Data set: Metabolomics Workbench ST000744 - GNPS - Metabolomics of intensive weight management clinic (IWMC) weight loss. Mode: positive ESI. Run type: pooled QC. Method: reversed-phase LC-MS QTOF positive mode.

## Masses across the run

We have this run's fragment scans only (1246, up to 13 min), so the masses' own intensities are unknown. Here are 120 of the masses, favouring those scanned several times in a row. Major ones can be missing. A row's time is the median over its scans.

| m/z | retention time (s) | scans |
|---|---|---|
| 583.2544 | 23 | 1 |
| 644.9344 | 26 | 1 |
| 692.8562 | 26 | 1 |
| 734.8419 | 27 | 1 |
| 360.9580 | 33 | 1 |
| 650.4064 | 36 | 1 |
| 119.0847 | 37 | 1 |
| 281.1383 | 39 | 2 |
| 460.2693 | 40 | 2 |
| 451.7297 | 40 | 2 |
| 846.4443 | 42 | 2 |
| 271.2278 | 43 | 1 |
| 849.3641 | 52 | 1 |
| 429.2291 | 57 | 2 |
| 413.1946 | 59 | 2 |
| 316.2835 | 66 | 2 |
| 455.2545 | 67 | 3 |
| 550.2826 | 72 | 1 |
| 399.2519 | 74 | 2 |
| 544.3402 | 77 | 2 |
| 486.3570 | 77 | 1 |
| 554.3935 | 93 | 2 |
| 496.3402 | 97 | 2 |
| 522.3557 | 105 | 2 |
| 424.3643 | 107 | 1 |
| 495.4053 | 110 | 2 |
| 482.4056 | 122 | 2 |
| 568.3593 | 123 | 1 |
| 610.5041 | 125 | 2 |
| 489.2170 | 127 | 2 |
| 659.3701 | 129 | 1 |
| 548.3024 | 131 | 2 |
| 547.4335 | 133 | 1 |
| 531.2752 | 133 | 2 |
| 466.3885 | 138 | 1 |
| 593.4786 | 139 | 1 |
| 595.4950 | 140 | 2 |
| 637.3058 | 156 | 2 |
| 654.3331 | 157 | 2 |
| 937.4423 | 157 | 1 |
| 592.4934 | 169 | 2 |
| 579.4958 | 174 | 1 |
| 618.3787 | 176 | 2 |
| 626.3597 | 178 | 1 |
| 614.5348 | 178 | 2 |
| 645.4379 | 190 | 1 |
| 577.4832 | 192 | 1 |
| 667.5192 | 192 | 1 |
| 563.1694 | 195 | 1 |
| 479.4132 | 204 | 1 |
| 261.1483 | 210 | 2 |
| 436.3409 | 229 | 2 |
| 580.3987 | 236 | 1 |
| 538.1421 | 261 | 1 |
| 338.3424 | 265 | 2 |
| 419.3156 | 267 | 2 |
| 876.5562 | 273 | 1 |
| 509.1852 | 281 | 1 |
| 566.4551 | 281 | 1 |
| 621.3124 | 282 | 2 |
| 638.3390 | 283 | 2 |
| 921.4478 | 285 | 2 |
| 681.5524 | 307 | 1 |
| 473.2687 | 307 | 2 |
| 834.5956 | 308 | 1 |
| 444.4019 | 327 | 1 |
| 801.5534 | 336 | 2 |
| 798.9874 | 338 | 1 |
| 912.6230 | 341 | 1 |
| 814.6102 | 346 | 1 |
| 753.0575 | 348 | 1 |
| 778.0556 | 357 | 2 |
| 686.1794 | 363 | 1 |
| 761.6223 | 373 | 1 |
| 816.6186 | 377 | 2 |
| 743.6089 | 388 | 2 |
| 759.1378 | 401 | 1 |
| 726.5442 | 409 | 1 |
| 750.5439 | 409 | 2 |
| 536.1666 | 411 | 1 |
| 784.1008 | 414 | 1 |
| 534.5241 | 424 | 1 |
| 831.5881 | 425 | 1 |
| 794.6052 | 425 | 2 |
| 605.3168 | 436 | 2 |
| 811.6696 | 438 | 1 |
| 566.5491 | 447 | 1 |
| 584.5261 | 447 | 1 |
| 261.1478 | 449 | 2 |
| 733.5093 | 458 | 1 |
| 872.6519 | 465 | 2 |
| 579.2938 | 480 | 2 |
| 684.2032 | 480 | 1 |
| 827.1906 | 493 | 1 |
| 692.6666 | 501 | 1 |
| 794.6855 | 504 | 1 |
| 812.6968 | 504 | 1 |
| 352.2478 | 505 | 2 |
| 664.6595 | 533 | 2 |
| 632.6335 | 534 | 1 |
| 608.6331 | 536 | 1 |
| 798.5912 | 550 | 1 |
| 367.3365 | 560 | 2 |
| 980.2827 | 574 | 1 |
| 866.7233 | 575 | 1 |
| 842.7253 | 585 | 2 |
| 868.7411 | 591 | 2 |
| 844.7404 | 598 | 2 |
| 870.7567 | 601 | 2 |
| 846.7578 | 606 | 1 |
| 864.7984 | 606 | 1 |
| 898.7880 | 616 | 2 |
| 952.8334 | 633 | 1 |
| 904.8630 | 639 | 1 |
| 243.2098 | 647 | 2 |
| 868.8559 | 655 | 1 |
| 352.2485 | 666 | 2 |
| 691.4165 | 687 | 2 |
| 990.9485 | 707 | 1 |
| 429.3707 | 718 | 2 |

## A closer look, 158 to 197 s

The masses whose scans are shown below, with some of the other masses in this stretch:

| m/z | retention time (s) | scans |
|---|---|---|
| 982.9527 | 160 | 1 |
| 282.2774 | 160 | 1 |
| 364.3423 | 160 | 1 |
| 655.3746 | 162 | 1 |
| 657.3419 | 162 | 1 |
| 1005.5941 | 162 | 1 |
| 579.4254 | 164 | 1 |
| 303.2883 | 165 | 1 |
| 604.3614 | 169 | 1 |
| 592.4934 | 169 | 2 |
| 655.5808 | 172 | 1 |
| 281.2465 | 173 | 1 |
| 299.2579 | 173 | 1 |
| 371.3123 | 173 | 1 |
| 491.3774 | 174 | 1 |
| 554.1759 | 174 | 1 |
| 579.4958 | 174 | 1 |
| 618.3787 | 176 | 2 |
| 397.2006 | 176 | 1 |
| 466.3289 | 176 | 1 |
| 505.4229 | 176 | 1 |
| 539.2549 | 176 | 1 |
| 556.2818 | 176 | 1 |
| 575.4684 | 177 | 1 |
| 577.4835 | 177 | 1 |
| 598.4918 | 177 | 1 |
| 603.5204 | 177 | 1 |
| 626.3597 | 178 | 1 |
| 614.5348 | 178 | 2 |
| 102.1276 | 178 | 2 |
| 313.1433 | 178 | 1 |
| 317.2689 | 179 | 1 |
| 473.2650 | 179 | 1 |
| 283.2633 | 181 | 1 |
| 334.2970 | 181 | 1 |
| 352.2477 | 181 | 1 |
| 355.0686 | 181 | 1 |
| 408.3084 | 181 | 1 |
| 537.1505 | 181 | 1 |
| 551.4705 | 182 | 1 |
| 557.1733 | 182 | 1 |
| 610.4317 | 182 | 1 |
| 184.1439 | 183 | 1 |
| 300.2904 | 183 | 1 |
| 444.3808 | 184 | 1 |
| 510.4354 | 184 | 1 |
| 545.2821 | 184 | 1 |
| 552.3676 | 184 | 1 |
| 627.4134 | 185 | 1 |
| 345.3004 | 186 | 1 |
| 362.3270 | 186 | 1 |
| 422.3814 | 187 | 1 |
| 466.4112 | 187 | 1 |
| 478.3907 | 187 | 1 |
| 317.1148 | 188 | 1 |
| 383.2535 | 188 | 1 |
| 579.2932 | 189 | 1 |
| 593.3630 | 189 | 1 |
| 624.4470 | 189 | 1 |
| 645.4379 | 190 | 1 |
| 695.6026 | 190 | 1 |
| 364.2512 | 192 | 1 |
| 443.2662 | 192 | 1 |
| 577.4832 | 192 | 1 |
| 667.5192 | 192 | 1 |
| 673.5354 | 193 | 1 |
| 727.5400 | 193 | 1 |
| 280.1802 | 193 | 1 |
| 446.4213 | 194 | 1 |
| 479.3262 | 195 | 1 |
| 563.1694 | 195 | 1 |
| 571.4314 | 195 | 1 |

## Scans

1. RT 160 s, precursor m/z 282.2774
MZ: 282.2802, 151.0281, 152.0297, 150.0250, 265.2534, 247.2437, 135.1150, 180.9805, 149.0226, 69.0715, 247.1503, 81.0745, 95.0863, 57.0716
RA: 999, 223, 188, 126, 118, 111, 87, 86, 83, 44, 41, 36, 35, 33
Formula: undetermined. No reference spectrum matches.

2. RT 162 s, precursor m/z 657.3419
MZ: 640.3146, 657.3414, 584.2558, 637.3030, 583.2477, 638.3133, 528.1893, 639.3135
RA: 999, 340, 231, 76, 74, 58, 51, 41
Losses from the precursor: NH3 to 640.3146. Tentative formulas, best first: C41H45N4O4+, score 0.15; C38H46FN4O5+, score 0.09. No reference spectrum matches.

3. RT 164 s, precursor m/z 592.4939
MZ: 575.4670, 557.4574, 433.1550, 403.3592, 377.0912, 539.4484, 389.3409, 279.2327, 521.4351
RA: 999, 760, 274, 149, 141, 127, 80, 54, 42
Likely formula C36H62O5 ([M+NH4]+, ion C36H66NO5+).
Assigned peaks:
575.4670 C36H63O5+
557.4574 C36H61O4+
521.4351 C36H57O2+
389.3409 C26H45O2+
279.2327 C18H31O2+

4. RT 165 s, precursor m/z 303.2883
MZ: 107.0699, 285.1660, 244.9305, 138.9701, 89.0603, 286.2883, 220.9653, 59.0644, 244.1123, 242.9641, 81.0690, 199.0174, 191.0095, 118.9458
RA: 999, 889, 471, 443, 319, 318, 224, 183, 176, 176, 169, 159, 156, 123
By mass alone: 107.0699 C4H11O3+, 89.0603 C4H9O2+, 81.0690 C6H9+. Commonly read as 89.0603 (polyethylene glycol unit), though other structures fit. Formula: undetermined. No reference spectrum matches.

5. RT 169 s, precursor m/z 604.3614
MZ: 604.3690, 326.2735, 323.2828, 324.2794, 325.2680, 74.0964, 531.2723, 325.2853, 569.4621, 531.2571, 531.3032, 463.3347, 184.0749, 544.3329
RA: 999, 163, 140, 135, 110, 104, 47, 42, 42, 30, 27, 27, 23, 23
By mass alone: 74.0964 C4H12N+. Formula: undetermined. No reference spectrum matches.

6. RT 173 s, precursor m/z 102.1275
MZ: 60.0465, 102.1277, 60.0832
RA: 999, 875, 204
Ion formula probably C6H16N+.

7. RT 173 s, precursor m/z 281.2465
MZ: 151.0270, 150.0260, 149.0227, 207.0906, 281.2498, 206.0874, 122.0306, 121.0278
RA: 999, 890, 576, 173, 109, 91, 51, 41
Ion formula probably C18H33O2+. Possibly formed in the source. Some main peaks are unassigned, so the spectrum may be mixed.

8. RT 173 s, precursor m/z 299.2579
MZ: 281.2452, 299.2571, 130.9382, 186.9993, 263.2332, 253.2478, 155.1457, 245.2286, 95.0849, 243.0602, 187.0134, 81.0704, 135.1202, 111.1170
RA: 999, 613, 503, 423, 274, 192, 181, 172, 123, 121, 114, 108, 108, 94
Ion formula C18H35O3+; adduct and structure open. This scan alone may not settle the call.

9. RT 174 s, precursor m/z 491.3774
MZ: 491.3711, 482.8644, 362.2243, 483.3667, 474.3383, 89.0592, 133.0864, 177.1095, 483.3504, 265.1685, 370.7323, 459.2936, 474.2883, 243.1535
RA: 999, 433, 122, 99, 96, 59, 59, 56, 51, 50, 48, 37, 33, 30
By mass alone: 133.0864 C6H13O3+, 89.0592 C4H9O2+. Formula: undetermined. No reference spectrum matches.

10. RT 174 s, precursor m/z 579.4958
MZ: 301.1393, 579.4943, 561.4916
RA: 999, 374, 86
Tentative formulas, best first: C31H67N2O7+, score 0.09. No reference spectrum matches.

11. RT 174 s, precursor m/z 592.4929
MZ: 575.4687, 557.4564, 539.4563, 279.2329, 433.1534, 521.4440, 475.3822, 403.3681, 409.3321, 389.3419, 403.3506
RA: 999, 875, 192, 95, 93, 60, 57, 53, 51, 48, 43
Tentative formulas, best first: C36H66NO5+, score 0.91. Assuming C36H66NO5+: peaks explained: 575.4687 C36H63O5+, 557.4564 C36H61O4+, 409.3321 C25H45O4+, 389.3419 C26H45O2+. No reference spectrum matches.

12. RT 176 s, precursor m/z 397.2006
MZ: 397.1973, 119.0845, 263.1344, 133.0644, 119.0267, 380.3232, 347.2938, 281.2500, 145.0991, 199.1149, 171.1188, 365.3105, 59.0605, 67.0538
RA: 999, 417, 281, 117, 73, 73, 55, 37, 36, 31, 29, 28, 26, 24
Likely formula C24H28O5 ([M+H]+, ion C24H29O5+). This scan alone may not settle the call.
Assigned peaks:
397.1973 C24H29O5+ (precursor)
133.0644 C9H9O+
119.0845 C9H11+
67.0538 C5H7+
Ranked candidates for C24H30O6 [M+H-H2O]+:
Dimethyldibenzylidene sorbitol, Cc1ccc(C2OC3COC(c4ccc(C)c(C)c4)OC3C(C(O)CO)O2)cc1C: 17%
Cc1ccc(C)c(C2OC3COC(c4cc(C)ccc4C)OC3C(C(O)CO)O2)c1: 4%
not listed: 79%

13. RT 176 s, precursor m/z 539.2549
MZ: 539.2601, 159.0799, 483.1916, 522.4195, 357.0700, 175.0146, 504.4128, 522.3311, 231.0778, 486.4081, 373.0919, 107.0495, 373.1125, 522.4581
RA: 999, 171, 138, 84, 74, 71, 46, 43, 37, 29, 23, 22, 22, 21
Losses from the precursor: C4H8 to 483.1916. By mass alone: 107.0495 C7H7O+. Formula: undetermined. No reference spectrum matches.

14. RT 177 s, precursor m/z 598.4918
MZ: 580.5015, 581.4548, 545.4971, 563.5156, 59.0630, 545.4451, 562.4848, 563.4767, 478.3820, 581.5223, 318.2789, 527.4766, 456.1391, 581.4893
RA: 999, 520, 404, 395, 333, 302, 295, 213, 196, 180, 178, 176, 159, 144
Ion formula probably C31H68NO9+. This scan alone may not settle the call.

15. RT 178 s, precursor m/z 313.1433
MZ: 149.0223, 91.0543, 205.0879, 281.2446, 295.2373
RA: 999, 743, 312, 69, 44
Likely Benzyl butyl phthalate, CCCCOC(=O)c1ccccc1C(=O)OCc1ccccc1 or a close isomer (C19H20O4, [M+H]+).
Assigned peaks:
149.0223 C8H5O3+
91.0543 C7H7+
Ranked candidates for C19H20O4 [M+H]+:
Benzyl butyl phthalate, CCCCOC(=O)c1ccccc1C(=O)OCc1ccccc1: 45%
not listed: 55%

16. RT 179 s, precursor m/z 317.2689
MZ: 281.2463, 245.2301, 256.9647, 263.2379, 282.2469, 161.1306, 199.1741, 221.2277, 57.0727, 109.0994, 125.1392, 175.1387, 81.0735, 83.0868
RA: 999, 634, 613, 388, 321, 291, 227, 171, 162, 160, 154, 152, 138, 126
Ion formula C18H37O4+; adduct and structure open. This scan alone may not settle the call.

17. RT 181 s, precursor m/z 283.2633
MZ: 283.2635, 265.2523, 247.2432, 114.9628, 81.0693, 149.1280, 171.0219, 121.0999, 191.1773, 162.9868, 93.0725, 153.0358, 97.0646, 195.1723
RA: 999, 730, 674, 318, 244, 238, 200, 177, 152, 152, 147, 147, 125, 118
Ion formula C18H35O2+; adduct and structure open. Possibly formed in the source.

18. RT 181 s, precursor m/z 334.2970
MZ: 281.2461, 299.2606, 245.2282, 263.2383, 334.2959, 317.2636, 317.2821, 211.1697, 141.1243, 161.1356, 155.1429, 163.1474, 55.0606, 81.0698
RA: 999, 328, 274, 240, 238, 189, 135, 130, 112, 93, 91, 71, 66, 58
By mass alone: 81.0698 C6H9+. Formula: undetermined. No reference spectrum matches.

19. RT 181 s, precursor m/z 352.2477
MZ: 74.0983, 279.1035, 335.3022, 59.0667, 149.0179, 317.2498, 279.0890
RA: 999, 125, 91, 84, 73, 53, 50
Ion formula C20H34NO4+; adduct and structure open. This scan alone may not settle the call.

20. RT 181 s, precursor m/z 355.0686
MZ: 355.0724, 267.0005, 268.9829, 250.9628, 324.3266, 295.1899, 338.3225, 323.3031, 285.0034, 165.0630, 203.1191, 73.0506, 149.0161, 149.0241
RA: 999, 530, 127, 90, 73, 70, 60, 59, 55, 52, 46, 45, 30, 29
Likely siloxane background ion.

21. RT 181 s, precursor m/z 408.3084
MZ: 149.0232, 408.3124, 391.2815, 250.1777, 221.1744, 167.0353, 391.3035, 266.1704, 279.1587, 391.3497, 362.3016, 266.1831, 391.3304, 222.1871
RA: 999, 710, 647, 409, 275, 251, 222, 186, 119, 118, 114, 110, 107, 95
Likely formula C24H38O4 ([M+NH4]+, ion C24H42NO4+).
Assigned peaks:
408.3124 C24H42NO4+ (precursor)
391.2815 C24H39O4+
279.1587 C16H23O4+
221.1744 C11H25O4+
149.0232 C8H5O3+

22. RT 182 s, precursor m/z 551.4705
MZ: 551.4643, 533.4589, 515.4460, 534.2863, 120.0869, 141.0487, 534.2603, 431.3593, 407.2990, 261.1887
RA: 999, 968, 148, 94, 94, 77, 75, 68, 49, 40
Losses from the precursor: H2O to 533.4589, 2 H2O to 515.4460. Formula: undetermined. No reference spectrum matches.

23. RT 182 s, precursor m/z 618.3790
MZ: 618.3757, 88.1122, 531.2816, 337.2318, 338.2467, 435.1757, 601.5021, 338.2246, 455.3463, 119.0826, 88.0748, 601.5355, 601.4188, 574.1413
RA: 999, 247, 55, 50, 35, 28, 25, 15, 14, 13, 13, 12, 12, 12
By mass alone: 88.1122 C5H14N+, 88.0748 C4H10NO+. Formula: undetermined. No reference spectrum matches.

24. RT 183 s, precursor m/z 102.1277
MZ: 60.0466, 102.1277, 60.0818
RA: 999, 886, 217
Ion formula probably C6H16N+.

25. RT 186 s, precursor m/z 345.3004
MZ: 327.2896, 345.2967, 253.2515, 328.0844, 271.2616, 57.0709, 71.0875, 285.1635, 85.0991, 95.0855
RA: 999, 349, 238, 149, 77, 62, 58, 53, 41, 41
Tentatively the lipid MG 17:0 (C20H40O4, [M+H]+). This scan alone may not settle the call.
Assigned peaks:
345.2967 C20H41O4+ (precursor)
327.2896 C20H39O3+
271.2616 C17H35O2+
253.2515 C17H33O+
95.0855 C7H11+

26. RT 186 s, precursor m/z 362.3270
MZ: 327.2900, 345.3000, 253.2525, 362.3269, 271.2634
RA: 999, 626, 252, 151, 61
Comes out with scan 25, and the two masses fit one molecule, C20H40O4, as [M+H]+ there and [M+NH4]+ here. Likely the lipid MG 17:0 (C20H40O4, [M+NH4]+).
Assigned peaks:
362.3269 C20H44NO4+ (precursor)
345.3000 C20H41O4+
327.2900 C20H39O3+
271.2634 C17H35O2+
253.2525 C17H33O+

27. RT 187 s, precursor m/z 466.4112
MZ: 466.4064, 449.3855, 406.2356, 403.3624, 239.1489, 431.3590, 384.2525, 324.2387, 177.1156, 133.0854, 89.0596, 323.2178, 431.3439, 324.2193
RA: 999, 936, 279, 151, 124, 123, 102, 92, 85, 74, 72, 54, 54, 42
Ion formula probably C25H56NO6+. The call may need more than this one scan.

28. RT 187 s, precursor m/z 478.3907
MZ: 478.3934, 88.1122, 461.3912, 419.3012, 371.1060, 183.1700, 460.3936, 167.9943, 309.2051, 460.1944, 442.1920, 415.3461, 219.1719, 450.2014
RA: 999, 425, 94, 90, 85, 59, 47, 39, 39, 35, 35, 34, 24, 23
By mass alone: 88.1122 C5H14N+. Tentative formulas, best first: C29H52NO4+, score 0.30. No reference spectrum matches.

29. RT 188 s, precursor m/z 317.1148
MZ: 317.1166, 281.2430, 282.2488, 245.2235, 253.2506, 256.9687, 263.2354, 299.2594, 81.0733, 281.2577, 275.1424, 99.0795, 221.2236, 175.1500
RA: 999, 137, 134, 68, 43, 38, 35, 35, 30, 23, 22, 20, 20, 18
Formula: undetermined. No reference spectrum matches.

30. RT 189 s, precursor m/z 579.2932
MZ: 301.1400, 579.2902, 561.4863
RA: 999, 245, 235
Ion formula probably C32H44NaO8+. This scan alone may not settle the call.
Assigned peaks:
579.2902 C32H44NaO8+ (precursor)
301.1400 C16H22NaO4+

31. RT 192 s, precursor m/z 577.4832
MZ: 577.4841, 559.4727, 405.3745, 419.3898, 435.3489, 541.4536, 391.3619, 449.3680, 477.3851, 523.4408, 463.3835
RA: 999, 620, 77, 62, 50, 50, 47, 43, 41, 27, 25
Likely formula C36H64O5 ([M+H]+, ion C36H65O5+). This scan alone may not settle the call.
Assigned peaks:
577.4841 C36H65O5+ (precursor)
559.4727 C36H63O4+
419.3898 C28H51O2+

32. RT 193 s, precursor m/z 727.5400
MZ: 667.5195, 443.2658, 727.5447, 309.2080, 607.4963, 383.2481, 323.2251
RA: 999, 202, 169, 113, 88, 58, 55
Tentative formulas, best first: C40H76N2O7P+, score 0.32; C38H81O8P2+, score 0.18. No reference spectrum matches.

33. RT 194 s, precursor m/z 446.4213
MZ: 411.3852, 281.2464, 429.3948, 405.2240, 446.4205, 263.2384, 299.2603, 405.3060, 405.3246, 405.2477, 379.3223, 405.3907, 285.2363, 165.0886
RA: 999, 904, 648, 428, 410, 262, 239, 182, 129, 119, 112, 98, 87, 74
Losses from the precursor: NH3 to 429.3948. Formula: undetermined. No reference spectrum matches.

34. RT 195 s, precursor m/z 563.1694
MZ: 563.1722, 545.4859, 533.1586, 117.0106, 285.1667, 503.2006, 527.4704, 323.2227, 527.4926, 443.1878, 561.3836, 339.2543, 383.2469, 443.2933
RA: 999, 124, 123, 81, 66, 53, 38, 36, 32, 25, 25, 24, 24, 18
Losses from the precursor: CH2O to 533.1586. Formula: undetermined. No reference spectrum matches.

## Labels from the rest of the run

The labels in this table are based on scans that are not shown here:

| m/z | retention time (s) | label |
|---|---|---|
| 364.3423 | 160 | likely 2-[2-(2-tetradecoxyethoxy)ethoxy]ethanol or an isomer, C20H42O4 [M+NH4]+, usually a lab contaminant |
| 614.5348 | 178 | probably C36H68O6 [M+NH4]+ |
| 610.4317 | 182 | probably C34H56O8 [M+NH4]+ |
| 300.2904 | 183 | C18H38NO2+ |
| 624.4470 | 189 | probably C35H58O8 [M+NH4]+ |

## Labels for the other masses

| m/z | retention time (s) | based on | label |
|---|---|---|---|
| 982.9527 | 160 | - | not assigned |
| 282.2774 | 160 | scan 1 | not assigned |
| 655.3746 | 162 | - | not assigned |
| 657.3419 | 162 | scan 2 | not assigned |
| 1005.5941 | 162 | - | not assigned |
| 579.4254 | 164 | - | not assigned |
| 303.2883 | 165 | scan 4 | not assigned |
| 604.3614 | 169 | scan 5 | not assigned |
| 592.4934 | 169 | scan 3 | probably C36H62O5 [M+NH4]+ |
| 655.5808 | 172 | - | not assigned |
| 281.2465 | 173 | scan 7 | tentatively C18H33O2+ (the spectrum may be mixed) |
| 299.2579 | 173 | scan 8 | probably C18H35O3+ |
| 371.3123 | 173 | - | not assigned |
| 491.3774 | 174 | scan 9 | not assigned |
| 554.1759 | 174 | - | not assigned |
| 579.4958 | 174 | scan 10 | not assigned |
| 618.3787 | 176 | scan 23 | not assigned |
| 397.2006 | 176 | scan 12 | probably C24H28O5 [M+H]+ |
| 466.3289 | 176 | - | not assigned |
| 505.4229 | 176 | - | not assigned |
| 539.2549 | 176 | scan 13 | not assigned |
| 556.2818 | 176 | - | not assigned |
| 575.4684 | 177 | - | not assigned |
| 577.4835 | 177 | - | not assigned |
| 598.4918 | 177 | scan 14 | tentatively C31H68NO9+ |
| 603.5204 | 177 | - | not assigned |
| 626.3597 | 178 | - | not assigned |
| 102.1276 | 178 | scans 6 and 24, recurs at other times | tentatively C6H16N+ (perhaps background, or a peak's tail) |
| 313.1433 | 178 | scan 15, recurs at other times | likely Benzyl butyl phthalate or an isomer, C19H20O4 [M+H]+, usually a lab contaminant (perhaps background, or a peak's tail) |
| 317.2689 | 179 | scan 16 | probably C18H37O4+ |
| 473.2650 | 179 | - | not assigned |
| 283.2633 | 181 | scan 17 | probably C18H35O2+ |
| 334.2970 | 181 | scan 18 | not assigned |
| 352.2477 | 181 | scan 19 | probably C20H34NO4+ |
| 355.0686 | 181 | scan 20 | probably a siloxane background ion |
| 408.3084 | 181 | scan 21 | probably C24H38O4 [M+NH4]+ |
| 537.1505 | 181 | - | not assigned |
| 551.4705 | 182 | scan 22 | not assigned |
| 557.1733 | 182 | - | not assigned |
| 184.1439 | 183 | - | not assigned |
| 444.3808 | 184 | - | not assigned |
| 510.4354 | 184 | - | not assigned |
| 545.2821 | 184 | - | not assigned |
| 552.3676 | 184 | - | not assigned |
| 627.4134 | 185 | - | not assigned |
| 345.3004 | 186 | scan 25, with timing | probably [M+H]+ of the molecule that gives 362.3270 (likely MG 17:0) |
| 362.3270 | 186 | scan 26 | likely MG 17:0, C20H40O4 [M+NH4]+ |
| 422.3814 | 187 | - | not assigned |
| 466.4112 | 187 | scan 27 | tentatively C25H56NO6+ |
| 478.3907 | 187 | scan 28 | not assigned |
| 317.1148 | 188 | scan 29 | not assigned |
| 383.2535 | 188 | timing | probably [M+K]+ of the molecule that gives 362.3270 (likely MG 17:0) |
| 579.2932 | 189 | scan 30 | tentatively C32H44NaO8+ |
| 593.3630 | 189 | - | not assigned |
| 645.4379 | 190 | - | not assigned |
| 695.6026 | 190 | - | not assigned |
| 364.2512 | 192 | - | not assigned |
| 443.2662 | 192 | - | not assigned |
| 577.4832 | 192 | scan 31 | probably C36H64O5 [M+H]+ |
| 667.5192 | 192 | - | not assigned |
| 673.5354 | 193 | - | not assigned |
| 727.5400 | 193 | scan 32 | not assigned |
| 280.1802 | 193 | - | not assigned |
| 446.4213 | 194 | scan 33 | not assigned |
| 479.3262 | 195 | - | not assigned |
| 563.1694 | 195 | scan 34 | not assigned |
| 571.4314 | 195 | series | probably a PEG-type polymer or detergent, in a series with steps of C2H4O |

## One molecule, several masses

- At 186 s, 3 masses probably come from one molecule, likely MG 17:0 (C20H40O4): 362.3270 [M+NH4]+, 345.3004 [M+H]+ and 383.2535 [M+K]+.